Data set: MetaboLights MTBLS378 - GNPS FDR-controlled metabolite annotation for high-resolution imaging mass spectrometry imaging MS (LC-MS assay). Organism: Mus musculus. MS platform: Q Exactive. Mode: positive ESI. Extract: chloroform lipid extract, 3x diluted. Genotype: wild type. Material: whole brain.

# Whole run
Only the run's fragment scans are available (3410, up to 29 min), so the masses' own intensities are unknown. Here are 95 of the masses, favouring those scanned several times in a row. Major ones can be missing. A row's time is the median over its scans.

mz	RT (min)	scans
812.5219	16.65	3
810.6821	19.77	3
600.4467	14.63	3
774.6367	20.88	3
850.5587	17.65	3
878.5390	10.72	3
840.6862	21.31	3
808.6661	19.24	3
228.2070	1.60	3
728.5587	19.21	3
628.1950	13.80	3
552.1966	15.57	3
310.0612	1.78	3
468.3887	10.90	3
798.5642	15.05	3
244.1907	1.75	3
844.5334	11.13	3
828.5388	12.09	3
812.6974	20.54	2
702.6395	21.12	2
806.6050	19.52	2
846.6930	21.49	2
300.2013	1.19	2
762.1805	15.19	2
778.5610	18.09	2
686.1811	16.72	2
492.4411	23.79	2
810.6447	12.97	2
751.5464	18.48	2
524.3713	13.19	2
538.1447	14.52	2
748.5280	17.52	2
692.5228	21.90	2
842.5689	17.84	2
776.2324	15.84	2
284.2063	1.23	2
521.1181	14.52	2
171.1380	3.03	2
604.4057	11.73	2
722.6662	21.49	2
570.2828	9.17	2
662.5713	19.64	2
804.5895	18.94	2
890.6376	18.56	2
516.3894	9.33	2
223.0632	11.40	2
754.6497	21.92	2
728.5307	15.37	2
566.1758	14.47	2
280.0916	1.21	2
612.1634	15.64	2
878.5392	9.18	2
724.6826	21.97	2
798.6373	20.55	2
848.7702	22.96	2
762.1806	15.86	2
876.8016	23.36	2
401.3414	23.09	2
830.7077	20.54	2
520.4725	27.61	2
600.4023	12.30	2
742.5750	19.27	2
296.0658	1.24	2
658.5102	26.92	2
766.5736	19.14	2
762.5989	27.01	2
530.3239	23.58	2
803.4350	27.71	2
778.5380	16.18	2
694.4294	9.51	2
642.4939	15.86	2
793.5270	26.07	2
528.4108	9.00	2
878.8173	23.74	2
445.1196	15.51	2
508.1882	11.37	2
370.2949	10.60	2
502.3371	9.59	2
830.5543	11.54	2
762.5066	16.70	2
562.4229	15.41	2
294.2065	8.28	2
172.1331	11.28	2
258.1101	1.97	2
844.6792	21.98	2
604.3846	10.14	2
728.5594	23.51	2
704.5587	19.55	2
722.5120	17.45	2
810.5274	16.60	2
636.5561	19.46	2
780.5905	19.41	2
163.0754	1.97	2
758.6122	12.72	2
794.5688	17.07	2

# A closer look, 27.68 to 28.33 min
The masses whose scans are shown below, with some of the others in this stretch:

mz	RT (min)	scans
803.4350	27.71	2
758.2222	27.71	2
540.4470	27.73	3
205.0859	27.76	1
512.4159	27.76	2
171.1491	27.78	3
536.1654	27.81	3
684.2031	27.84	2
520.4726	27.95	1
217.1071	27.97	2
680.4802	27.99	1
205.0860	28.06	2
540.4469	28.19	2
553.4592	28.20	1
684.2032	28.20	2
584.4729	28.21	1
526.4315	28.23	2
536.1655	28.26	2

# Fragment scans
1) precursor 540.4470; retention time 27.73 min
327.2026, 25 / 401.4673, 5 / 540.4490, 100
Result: [M+NH4]+ of C28H58O8; a weak lead is CCCCCCCCCCCCCCOCCOCCOCCOCCOCCOCCOCCO or something close to it. Likely class: Organooxygen compounds. A better scan would help confirm this.
Annotated peaks: 327.2026 C14H31O8+; 540.4490 C28H62NO8+ precursor

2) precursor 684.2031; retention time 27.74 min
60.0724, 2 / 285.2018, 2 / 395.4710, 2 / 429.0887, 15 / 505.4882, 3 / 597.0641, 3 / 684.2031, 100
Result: Likely siloxane background ion. A better scan would help confirm this.

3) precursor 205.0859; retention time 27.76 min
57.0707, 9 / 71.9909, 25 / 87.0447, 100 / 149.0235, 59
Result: [M+H-H2O]+ of C12H14O4, probably Monobutyl phthalate, CCCCOC(=O)c1ccccc1C(=O)O.
Structure candidates for C12H14O4 [M+H-H2O]+, most likely first: Monobutyl phthalate, CCCCOC(=O)c1ccccc1C(=O)O: 0.80; other: 0.20
Annotated peaks: 57.0707 C4H9+; 87.0447 C4H7O2+; 149.0235 C8H5O3+ (C4H8 lost)

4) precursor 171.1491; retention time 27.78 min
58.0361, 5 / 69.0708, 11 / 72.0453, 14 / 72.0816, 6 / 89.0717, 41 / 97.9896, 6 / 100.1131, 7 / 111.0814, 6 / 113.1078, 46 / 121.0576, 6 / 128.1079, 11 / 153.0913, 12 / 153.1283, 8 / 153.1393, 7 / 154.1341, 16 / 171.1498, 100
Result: Likely formula C9H18N2O ([M+H]+, ion C9H19N2O+).
Annotated peaks: 69.0708 C5H9+; 72.0453 C3H6NO+ (C6H13N lost); 72.0816 C4H10N+ (C5H9NO lost); 89.0717 C3H9N2O+ (C6H10 lost); 100.1131 C6H14N+ (C3H5NO lost); 111.0814 C7H11O+ (C2H8N2 lost); 113.1078 C6H13N2+ (C3H6O lost); 128.1079 C7H14NO+ (C2H5N lost); 153.1393 C9H17N2+ (H2O lost); 171.1498 C9H19N2O+ precursor

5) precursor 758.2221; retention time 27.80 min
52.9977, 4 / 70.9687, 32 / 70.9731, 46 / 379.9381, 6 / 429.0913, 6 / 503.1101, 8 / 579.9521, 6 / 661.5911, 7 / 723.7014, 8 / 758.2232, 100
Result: Likely siloxane background ion. A better scan would help confirm this.

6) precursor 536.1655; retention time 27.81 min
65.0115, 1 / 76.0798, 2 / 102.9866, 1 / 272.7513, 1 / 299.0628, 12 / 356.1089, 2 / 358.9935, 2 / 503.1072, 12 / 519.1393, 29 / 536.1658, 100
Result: Likely siloxane background ion. A better scan would help confirm this.

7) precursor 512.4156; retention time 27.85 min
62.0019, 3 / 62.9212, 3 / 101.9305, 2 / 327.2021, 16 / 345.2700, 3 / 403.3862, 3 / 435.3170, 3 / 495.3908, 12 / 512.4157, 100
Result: Best ion formula, uncertain: C26H58NO8+. A better scan would help confirm this.
Structure candidates for C26H54O8 [M+NH4]+, most likely first: Dodecylheptaglycol, CCCCCCCCCCCCOCCOCCOCCOCCOCCOCCOCCO: 0.11; CCCCCCCCCCC(C)OCCOCCOCCOCCOCCOCCOCCO (in silico): 0.03; other: 0.86
Annotated peaks: 327.2021 C14H31O8+; 495.3908 C26H55O8+ (NH3 lost); 512.4157 C26H58NO8+ precursor

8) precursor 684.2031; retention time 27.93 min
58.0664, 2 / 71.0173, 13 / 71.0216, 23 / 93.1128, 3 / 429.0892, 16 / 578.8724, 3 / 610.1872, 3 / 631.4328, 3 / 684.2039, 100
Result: Likely siloxane background ion. A better scan would help confirm this.

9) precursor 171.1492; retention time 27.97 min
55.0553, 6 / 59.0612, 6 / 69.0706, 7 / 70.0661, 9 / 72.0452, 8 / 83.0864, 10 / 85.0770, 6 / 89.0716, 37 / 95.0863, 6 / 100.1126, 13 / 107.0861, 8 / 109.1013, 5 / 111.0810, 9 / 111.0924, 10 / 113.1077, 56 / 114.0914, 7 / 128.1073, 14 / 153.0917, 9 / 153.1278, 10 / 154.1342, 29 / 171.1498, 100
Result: Likely formula C9H18N2O ([M+H]+, ion C9H19N2O+).
Annotated peaks: 55.0553 C4H7+; 59.0612 C2H7N2+; 69.0706 C5H9+; 70.0661 C4H8N+; 72.0452 C3H6NO+ (C6H13N lost); 83.0864 C6H11+ (C3H8N2O lost); 85.0770 C4H9N2+ (C5H10O lost); 89.0716 C3H9N2O+ (C6H10 lost); 95.0863 C7H11+ (C2H8N2O lost); 100.1126 C6H14N+ (C3H5NO lost); 107.0861 C8H11+; 109.1013 C8H13+ (CH6N2O lost); 111.0810 C7H11O+ (C2H8N2 lost); 111.0924 C6H11N2+ (C3H8O lost); 113.1077 C6H13N2+ (C3H6O lost); 114.0914 C6H12NO+ (C3H7N lost); 128.1073 C7H14NO+ (C2H5N lost); 171.1498 C9H19N2O+ precursor

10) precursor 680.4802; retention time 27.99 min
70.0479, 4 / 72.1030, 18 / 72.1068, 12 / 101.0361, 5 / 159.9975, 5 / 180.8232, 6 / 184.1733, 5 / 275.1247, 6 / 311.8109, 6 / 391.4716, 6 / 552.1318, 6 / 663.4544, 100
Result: Best ion formula, uncertain: C42H67NO4P+. This ion alone may not settle the call.
Annotated peaks: 663.4544 C42H64O4P+ (NH3 lost)

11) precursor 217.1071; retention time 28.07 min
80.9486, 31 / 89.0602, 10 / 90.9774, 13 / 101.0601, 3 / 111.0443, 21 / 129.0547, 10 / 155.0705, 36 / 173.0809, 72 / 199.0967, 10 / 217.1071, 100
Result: Likely formula C10H16O5 ([M+H]+, ion C10H17O5+).
Structure candidates, most likely first: Lactone G (AA-DEG), O=C1CCCCC(=O)OCCOCCO1 as [M+H]+: 0.29; bis(2-hydroxyethyl) hexanedioate, O=C(CCCCC(=O)OCCO)OCCO as [M+H-H2O]+: 0.05; other: 0.66
Annotated peaks: 89.0602 C4H9O2+; 101.0601 C5H9O2+; 111.0443 C6H7O2+; 129.0547 C6H9O3+ (C4H8O2 lost); 155.0705 C8H11O3+ (C2H6O2 lost); 173.0809 C8H13O4+ (C2H4O lost); 199.0967 C10H15O4+ (H2O lost); 217.1071 C10H17O5+ precursor

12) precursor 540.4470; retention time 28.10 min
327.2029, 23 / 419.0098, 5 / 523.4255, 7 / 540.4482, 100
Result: Likely formula C28H58O8 ([M+NH4]+, ion C28H62NO8+).
Structure candidates for C28H58O8 [M+NH4]+, most likely first: CCCCCCCCCCCCCCOCCOCCOCCOCCOCCOCCOCCO: 0.47; other: 0.53
Annotated peaks: 327.2029 C14H31O8+; 523.4255 C28H59O8+ (NH3 lost); 540.4482 C28H62NO8+ precursor

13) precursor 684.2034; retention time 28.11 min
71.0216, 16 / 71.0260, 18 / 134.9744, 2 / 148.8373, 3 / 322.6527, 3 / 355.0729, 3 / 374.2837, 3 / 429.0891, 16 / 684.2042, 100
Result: Likely siloxane background ion. A better scan would help confirm this.

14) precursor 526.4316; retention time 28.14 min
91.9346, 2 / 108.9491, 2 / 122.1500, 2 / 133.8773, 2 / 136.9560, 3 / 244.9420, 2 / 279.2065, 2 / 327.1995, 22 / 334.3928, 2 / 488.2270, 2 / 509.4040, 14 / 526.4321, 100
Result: Likely formula C27H56O8 ([M+NH4]+, ion C27H60NO8+). Likely class: Organooxygen compounds. A better scan would help confirm this.
Annotated peaks: 327.1995 C14H31O8+; 509.4040 C27H57O8+ (NH3 lost); 526.4321 C27H60NO8+ precursor

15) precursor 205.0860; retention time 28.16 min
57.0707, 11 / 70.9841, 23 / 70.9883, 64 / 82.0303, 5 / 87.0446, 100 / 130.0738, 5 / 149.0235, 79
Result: [M+H-H2O]+ of C12H14O4, probably Monobutyl phthalate, CCCCOC(=O)c1ccccc1C(=O)O.
Structure candidates for C12H14O4 [M+H-H2O]+, most likely first: Monobutyl phthalate, CCCCOC(=O)c1ccccc1C(=O)O: 0.77; other: 0.23
Annotated peaks: 57.0707 C4H9+; 87.0446 C4H7O2+; 149.0235 C8H5O3+ (C4H8 lost)

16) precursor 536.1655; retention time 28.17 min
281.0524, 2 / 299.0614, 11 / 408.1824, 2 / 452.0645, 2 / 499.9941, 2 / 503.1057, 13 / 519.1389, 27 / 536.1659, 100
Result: Likely siloxane background ion. A better scan would help confirm this.

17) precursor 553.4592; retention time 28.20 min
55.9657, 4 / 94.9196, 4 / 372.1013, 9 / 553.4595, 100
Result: Composition C35H62NaO3+; not identified further. This ion alone may not settle the call.

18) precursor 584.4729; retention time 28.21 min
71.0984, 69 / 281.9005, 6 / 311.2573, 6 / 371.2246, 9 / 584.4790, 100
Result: Best ion formula, uncertain: C30H66NO9+. A better scan would help confirm this.

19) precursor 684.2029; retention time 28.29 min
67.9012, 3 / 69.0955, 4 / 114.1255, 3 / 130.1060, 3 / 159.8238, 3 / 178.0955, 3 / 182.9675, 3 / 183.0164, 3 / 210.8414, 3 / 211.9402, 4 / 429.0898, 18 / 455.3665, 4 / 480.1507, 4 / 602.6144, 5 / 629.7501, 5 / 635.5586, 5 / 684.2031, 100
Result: Likely siloxane background ion. A better scan would help confirm this.

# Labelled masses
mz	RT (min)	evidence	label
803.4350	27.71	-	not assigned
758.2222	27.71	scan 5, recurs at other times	probably a siloxane background ion (perhaps background, or a peak's tail)
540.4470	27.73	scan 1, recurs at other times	tentatively CCCCCCCCCCCCCCOCCOCCOCCOCCOCCOCCOCCO or an isomer, C28H58O8 [M+NH4]+, usually a lab contaminant (perhaps background, or a peak's tail)
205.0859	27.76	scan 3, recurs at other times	likely Monobutyl phthalate, C12H14O4 [M+H-H2O]+, usually a lab contaminant (perhaps background, or a peak's tail)
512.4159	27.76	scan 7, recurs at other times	tentatively C26H58NO8+ (perhaps background, or a peak's tail)
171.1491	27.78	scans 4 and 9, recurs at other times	probably C9H18N2O [M+H]+ (perhaps background, or a peak's tail)
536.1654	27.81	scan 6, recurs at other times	probably a siloxane background ion (perhaps background, or a peak's tail)
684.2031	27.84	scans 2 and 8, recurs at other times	probably a siloxane background ion (perhaps background, or a peak's tail)
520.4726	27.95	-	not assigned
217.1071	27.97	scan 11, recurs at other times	probably C10H16O5 [M+H]+ (perhaps background, or a peak's tail)
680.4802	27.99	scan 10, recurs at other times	tentatively C42H67NO4P+ (perhaps background, or a peak's tail)
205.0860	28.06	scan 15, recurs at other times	likely Monobutyl phthalate, C12H14O4 [M+H-H2O]+, usually a lab contaminant (perhaps background, or a peak's tail)
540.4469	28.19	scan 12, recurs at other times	probably C28H58O8 [M+NH4]+ (perhaps background, or a peak's tail)
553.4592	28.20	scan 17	probably C35H62NaO3+
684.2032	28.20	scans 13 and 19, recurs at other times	probably a siloxane background ion (perhaps background, or a peak's tail)
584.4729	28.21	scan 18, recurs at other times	tentatively C30H66NO9+ (perhaps background, or a peak's tail)
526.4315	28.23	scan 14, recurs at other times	probably C27H56O8 [M+NH4]+ (perhaps background, or a peak's tail)
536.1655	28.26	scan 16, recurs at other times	probably a siloxane background ion (perhaps background, or a peak's tail)